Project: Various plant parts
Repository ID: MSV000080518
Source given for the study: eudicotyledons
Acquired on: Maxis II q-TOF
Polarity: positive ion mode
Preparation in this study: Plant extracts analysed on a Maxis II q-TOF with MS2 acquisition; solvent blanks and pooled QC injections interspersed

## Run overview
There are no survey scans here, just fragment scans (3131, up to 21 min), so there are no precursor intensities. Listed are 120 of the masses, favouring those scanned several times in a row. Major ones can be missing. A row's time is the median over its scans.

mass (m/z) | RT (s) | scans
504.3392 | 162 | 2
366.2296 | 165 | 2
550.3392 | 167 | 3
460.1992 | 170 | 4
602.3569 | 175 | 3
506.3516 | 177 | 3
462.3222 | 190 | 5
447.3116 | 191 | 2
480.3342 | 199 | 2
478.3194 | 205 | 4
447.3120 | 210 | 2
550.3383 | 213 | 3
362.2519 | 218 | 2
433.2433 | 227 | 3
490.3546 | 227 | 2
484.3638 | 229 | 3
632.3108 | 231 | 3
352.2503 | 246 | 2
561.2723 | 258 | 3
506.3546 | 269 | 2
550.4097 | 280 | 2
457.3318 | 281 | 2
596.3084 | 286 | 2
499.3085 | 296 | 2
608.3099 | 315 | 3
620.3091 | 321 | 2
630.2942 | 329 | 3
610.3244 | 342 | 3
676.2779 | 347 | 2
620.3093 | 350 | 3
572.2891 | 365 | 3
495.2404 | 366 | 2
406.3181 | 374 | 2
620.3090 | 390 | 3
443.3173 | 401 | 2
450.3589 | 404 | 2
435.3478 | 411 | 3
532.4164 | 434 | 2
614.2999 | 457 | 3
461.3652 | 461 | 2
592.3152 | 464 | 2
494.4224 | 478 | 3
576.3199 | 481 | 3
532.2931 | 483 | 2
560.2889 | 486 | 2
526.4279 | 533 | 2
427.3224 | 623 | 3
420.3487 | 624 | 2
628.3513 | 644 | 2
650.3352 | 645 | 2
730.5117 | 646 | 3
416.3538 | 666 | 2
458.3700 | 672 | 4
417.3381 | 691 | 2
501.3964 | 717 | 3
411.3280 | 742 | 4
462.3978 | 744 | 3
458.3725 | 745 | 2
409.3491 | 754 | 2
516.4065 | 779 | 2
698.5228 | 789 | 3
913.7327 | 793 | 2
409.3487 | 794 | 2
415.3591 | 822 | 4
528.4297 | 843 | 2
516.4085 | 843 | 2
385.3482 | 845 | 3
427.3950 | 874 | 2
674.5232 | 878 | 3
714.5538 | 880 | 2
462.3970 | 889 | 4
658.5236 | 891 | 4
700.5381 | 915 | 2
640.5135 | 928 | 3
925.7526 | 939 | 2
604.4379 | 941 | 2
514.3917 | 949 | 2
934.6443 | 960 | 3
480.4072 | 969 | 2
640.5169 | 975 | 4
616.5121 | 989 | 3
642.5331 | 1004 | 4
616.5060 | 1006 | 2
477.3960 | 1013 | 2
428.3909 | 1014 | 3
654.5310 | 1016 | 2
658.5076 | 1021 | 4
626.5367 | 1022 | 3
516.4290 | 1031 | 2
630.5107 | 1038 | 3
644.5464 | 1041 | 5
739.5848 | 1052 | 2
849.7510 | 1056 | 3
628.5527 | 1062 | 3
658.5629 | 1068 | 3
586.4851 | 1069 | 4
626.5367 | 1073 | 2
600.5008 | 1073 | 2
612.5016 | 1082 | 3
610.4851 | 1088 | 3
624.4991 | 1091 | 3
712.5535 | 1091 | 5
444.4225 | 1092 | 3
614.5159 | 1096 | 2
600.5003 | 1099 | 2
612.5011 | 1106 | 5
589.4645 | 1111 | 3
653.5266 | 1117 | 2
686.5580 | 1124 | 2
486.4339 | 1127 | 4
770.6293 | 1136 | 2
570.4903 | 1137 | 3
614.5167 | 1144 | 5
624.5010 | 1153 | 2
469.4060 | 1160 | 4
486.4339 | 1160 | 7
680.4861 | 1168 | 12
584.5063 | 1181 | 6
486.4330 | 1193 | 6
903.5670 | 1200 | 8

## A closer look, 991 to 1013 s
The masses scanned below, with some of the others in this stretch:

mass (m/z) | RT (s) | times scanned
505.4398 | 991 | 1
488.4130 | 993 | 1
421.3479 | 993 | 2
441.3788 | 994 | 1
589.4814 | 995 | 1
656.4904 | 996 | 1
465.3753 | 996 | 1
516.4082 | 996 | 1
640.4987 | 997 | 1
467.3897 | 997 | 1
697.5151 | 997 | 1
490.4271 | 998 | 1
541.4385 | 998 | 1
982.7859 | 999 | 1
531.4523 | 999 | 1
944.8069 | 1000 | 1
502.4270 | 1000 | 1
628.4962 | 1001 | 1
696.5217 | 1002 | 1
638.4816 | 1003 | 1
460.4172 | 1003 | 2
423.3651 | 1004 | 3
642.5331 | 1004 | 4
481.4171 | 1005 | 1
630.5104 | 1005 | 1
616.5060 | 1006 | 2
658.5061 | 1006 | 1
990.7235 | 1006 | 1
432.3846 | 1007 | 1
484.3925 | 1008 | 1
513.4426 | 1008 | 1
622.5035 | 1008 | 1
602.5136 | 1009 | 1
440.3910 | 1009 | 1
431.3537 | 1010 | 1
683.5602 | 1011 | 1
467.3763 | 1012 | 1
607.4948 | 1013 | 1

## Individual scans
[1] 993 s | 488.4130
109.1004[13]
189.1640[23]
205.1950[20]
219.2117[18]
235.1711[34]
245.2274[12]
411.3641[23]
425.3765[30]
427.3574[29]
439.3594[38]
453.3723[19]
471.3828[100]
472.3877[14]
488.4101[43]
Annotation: Likely formula C31H50O3 ([M+NH4]+, ion C31H54NO3+).
Annotated peaks:
488.4101 = C31H54NO3+ (precursor)
471.3828 = C31H51O3+ loss of NH3
453.3723 = C31H49O2+ loss of H2O + NH3
439.3594 = C30H47O2+
427.3574 = C29H47O2+ loss of C2H7NO
425.3765 = C30H49O+ loss of CH5NO2
411.3641 = C29H47O+ loss of C2H7NO2
245.2274 = C18H29+
219.2117 = C16H27+
205.1950 = C15H25+
109.1004 = C8H13+

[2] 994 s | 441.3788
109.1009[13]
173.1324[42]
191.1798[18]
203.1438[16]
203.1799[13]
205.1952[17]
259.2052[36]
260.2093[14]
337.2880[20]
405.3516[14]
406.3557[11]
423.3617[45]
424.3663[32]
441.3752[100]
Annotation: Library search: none. No formula scored well. Low-mass fragments fit 173.1324 C13H17+, 109.1009 C8H13+.

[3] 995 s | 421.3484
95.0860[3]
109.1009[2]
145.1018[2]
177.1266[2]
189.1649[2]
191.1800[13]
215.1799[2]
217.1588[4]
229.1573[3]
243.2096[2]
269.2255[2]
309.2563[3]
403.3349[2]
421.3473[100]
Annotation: Ion formula C30H45O+; adduct and structure open.
Annotated peaks:
421.3473 = C30H45O+ (precursor)
403.3349 = C30H43+ loss of H2O
309.2563 = C23H33+
269.2255 = C20H29+
243.2096 = C18H27+
229.1573 = C16H21O+
217.1588 = C15H21O+
215.1799 = C16H23+
177.1266 = C12H17O+
145.1018 = C11H13+
109.1009 = C8H13+
95.0860 = C7H11+

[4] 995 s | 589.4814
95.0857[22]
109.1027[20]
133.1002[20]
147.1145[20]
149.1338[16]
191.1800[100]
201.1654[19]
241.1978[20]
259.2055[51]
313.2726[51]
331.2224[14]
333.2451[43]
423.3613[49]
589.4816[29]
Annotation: Best ion formula, uncertain: C37H65O5+.
Annotated peaks:
589.4816 = C37H65O5+ (precursor)
313.2726 = C19H37O3+
259.2055 = C18H27O+
95.0857 = C7H11+

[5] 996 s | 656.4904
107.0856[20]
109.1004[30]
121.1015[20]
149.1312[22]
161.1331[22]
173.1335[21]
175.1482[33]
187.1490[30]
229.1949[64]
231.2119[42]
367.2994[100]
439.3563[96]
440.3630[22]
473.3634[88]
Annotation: Best ion formula, uncertain: C40H66NO6+.
Annotated peaks:
473.3634 = C30H49O4+
440.3630 = C30H48O2+•
439.3563 = C30H47O2+
367.2994 = C26H39O+
231.2119 = C17H27+
229.1949 = C17H25+
187.1490 = C14H19+
173.1335 = C13H17+
109.1004 = C8H13+
107.0856 = C8H11+

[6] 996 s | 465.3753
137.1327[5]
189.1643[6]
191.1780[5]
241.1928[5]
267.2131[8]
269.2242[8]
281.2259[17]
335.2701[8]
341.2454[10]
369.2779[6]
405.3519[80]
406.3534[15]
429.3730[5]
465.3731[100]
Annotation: Best ion formula, uncertain: C32H49O2+.
Annotated peaks:
465.3731 = C32H49O2+ (precursor)
405.3519 = C30H45+ loss of C2H4O2
369.2779 = C25H37O2+ loss of C7H12
341.2454 = C23H33O2+
281.2259 = C21H29+
137.1327 = C10H17+

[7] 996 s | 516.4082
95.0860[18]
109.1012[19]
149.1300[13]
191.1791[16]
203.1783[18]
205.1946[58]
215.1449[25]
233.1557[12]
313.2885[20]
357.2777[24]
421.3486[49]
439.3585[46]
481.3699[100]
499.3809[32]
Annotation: Likely formula C32H50O4 ([M+NH4]+, ion C32H54NO4+). A better scan would help confirm this.
Annotated peaks:
499.3809 = C32H51O4+ loss of NH3
481.3699 = C32H49O3+ loss of H2O + NH3
439.3585 = C30H47O2+ loss of C2H7NO2
421.3486 = C30H45O+
357.2777 = C24H37O2+
313.2885 = C23H37+
205.1946 = C15H25+
109.1012 = C8H13+
95.0860 = C7H11+

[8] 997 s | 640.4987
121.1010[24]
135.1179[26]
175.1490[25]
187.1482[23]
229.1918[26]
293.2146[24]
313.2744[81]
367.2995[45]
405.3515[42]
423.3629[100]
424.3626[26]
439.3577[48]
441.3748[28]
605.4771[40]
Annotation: Best ion formula, uncertain: C40H66NO5+.
Annotated peaks:
605.4771 = C40H63NO3+•
441.3748 = C30H49O2+
439.3577 = C30H47O2+
423.3629 = C30H47O+
405.3515 = C30H45+
367.2995 = C26H39O+
313.2744 = C19H37O3+
293.2146 = C21H27N+•
187.1482 = C14H19+

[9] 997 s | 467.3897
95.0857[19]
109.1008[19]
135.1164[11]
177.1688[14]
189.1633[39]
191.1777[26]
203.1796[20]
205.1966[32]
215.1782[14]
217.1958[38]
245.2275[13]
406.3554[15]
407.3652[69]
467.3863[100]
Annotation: Ion formula C32H51O2+; adduct and structure open.
Annotated peaks:
467.3863 = C32H51O2+ (precursor)
407.3652 = C30H47+ loss of C2H4O2
245.2275 = C18H29+
217.1958 = C16H25+
215.1782 = C16H23+
109.1008 = C8H13+
95.0857 = C7H11+

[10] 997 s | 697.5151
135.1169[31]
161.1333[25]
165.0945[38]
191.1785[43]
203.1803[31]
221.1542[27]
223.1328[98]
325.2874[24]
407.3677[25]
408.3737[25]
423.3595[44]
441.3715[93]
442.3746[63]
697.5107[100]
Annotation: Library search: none. No formula scored well.

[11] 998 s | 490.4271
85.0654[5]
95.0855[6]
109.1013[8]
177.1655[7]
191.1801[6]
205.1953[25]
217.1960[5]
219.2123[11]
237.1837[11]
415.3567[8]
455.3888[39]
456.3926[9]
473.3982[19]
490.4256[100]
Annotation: Likely formula C31H52O3 ([M+NH4]+, ion C31H56NO3+).
Annotated peaks:
490.4256 = C31H56NO3+ (precursor)
473.3982 = C31H53O3+ loss of NH3
455.3888 = C31H51O2+ loss of H2O + NH3
415.3567 = C28H47O2+ loss of C3H9NO
237.1837 = C15H25O2+
217.1960 = C16H25+
205.1953 = C15H25+
109.1013 = C8H13+
95.0855 = C7H11+
85.0654 = C5H9O+

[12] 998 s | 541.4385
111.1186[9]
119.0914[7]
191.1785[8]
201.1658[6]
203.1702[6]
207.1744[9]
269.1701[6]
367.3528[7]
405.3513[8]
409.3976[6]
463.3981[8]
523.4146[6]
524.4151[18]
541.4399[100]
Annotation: Ion formula C34H57N2O3+; adduct and structure open. This ion alone may not settle the call.

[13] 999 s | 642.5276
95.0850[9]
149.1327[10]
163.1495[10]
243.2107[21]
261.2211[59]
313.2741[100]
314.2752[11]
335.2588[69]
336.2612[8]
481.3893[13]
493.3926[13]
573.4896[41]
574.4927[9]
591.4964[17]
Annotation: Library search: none. No formula scored well. Low-mass fragments fit 95.0850 C7H11+.

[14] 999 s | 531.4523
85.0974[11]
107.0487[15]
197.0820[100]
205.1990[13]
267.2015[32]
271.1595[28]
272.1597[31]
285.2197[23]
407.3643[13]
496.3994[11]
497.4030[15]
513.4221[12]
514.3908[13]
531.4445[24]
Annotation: Best ion formula, uncertain: C33H59N2O3+. This ion alone may not settle the call.

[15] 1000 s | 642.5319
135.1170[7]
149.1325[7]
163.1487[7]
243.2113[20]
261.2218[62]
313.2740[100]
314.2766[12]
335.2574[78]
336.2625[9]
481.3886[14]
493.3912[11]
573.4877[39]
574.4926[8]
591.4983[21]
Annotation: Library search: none. No formula scored well.

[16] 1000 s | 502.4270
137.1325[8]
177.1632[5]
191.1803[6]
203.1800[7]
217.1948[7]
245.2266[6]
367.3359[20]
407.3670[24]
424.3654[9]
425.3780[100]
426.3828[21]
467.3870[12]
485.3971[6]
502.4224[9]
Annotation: Likely formula C32H52O3 ([M+NH4]+, ion C32H56NO3+). Likely class: Prenol lipids.
Annotated peaks:
502.4224 = C32H56NO3+ (precursor)
485.3971 = C32H53O3+ loss of NH3
467.3870 = C32H51O2+ loss of H2O + NH3
425.3780 = C30H49O+ loss of C2H7NO2
407.3670 = C30H47+
367.3359 = C27H43+
245.2266 = C18H29+
217.1948 = C16H25+
177.1632 = C13H21+
137.1325 = C10H17+

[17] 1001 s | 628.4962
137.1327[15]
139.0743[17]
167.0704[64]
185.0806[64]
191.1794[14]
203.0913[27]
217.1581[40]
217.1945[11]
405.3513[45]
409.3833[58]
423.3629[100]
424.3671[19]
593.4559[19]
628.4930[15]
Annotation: Likely formula C39H62O5 ([M+NH4]+, ion C39H66NO5+).
Annotated peaks:
628.4930 = C39H66NO5+ (precursor)
593.4559 = C39H61O4+ loss of H2O + NH3
423.3629 = C30H47O+
409.3833 = C30H49+
405.3513 = C30H45+
217.1945 = C16H25+
217.1581 = C15H21O+
203.0913 = C9H15O5+
185.0806 = C9H13O4+
167.0704 = C9H11O3+
137.1327 = C10H17+

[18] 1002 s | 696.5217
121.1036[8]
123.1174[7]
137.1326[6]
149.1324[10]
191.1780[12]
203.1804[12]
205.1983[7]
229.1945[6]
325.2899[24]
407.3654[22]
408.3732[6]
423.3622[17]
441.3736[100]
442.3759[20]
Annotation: Best ion formula, uncertain: C43H70NO6+. Likely class: Prenol lipids.
Annotated peaks:
441.3736 = C30H49O2+
423.3622 = C30H47O+
407.3654 = C30H47+
325.2899 = C24H37+
229.1945 = C17H25+
137.1326 = C10H17+

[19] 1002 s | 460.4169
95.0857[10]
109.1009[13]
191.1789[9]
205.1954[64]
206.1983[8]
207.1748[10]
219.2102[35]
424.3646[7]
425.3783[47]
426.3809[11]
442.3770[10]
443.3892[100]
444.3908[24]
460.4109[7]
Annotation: Ion formula C30H54NO2+; adduct and structure open.
Annotated peaks:
460.4109 = C30H54NO2+ (precursor)
443.3892 = C30H51O2+ loss of NH3
425.3783 = C30H49O+ loss of H2O + NH3
219.2102 = C16H27+
207.1748 = C14H23O+
205.1954 = C15H25+
109.1009 = C8H13+
95.0857 = C7H11+

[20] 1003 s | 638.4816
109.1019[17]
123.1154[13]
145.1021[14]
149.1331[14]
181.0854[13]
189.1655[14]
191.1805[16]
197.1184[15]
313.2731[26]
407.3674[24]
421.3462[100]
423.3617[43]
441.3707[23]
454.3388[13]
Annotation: Best ion formula, uncertain: C40H64NO5+.
Annotated peaks:
441.3707 = C30H49O2+
423.3617 = C30H47O+
421.3462 = C30H45O+
407.3674 = C30H47+
313.2731 = C19H37O3+
181.0854 = C10H13O3+
145.1021 = C11H13+
109.1019 = C8H13+

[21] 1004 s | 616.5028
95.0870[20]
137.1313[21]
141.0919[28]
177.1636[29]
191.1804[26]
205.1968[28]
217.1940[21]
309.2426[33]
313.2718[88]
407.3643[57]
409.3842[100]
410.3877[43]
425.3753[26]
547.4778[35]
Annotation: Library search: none. No formula scored well. Low-mass fragments fit 141.0919 C8H13O2+.

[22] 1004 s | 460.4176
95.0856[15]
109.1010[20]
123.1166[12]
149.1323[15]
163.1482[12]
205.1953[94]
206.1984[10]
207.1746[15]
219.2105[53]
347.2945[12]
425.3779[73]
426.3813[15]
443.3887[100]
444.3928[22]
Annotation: Ion formula C30H54NO2+; adduct and structure open.
Annotated peaks:
443.3887 = C30H51O2+ loss of NH3
425.3779 = C30H49O+ loss of H2O + NH3
347.2945 = C23H39O2+
219.2105 = C16H27+
207.1746 = C14H23O+
205.1953 = C15H25+
109.1010 = C8H13+
95.0856 = C7H11+

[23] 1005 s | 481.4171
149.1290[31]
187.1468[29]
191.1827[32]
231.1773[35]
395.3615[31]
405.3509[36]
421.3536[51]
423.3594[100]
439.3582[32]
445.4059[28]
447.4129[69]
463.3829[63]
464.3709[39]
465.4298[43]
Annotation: Best ion formula, uncertain: C32H53N2O+. This ion alone may not settle the call.

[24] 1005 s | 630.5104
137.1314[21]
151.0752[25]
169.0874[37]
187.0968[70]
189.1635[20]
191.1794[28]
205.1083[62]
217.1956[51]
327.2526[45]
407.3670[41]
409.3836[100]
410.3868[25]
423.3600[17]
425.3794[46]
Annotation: Likely formula C39H64O5 ([M+NH4]+, ion C39H68NO5+).
Annotated peaks:
425.3794 = C30H49O+
423.3600 = C30H47O+
409.3836 = C30H49+
407.3670 = C30H47+
327.2526 = C19H35O4+
217.1956 = C16H25+
205.1083 = C9H17O5+
187.0968 = C9H15O4+
151.0752 = C9H11O2+

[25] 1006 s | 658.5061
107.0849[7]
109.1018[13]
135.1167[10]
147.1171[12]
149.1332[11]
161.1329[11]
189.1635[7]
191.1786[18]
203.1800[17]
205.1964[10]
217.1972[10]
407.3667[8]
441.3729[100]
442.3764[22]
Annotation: Likely formula C40H64O6 ([M+NH4]+, ion C40H68NO6+).
Annotated peaks:
441.3729 = C30H49O2+
407.3667 = C30H47+
147.1171 = C11H15+
109.1018 = C8H13+
107.0849 = C8H11+

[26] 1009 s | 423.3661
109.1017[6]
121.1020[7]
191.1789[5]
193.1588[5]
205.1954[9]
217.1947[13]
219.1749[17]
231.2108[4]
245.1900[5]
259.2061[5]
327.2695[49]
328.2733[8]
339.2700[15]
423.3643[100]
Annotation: Likely formula C30H46O ([M+H]+, ion C30H47O+).
Annotated peaks:
423.3643 = C30H47O+ (precursor)
339.2700 = C24H35O+ loss of C6H12
327.2695 = C23H35O+ loss of C7H12
259.2061 = C18H27O+
245.1900 = C17H25O+
231.2108 = C17H27+
219.1749 = C15H23O+
217.1947 = C16H25+
205.1954 = C15H25+
193.1588 = C13H21O+
109.1017 = C8H13+

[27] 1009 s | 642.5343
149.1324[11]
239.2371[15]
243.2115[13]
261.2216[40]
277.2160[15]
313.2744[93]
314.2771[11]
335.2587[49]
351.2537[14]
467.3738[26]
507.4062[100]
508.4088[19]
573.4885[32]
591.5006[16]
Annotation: Best ion formula, uncertain: C37H72NO7+.
Annotated peaks:
467.3738 = C28H51O5+
351.2537 = C21H35O4+
335.2587 = C21H35O3+
313.2744 = C19H37O3+
277.2160 = C18H29O2+
261.2216 = C18H29O+
243.2115 = C18H27+
239.2371 = C16H31O+

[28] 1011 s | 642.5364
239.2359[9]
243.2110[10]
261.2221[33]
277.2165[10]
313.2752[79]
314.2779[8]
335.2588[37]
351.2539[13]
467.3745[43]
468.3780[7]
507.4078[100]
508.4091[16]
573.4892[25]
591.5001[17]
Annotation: Best ion formula, uncertain: C37H72NO7+. A better scan would help confirm this.
Annotated peaks:
467.3745 = C28H51O5+
351.2539 = C21H35O4+
335.2588 = C21H35O3+
313.2752 = C19H37O3+
277.2165 = C18H29O2+
261.2221 = C18H29O+
243.2110 = C18H27+
239.2359 = C16H31O+

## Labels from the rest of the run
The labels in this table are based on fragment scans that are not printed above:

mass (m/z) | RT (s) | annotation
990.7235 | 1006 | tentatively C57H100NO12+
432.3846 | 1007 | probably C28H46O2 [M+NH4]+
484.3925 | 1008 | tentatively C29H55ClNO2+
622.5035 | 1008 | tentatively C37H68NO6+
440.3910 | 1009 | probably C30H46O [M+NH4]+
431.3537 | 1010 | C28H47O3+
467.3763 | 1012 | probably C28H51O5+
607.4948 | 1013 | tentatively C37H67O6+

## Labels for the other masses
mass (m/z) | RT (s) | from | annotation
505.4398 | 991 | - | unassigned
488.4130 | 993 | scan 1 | probably C31H50O3 [M+NH4]+
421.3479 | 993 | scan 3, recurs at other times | C30H45O+ (perhaps background, or a peak's tail)
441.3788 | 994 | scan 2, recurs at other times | unassigned (perhaps background, or a peak's tail)
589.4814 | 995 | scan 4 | tentatively C37H65O5+
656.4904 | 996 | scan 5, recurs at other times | tentatively C40H66NO6+ (perhaps background, or a peak's tail)
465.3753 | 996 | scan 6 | tentatively C32H49O2+
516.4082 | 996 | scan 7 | probably C32H50O4 [M+NH4]+
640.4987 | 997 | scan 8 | tentatively C40H66NO5+
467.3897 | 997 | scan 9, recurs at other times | C32H51O2+ (perhaps background, or a peak's tail)
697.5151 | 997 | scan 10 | unassigned
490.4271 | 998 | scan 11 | probably C31H52O3 [M+NH4]+
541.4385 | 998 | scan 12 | probably C34H57N2O3+
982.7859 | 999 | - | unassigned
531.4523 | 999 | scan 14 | tentatively C33H59N2O3+
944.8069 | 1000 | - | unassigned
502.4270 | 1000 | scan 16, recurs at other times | probably C32H52O3 [M+NH4]+ (perhaps background, or a peak's tail)
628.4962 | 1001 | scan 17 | probably C39H62O5 [M+NH4]+
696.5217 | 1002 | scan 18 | tentatively C43H70NO6+
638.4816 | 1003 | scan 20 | tentatively C40H64NO5+
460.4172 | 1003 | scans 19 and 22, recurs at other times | C30H54NO2+ (perhaps background, or a peak's tail)
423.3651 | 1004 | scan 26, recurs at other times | probably C30H46O [M+H]+ (perhaps background, or a peak's tail)
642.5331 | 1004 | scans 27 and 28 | tentatively C37H72NO7+
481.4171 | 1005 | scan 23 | tentatively C32H53N2O+
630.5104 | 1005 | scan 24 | probably C39H64O5 [M+NH4]+
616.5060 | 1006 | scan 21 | unassigned
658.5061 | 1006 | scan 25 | probably C40H64O6 [M+NH4]+
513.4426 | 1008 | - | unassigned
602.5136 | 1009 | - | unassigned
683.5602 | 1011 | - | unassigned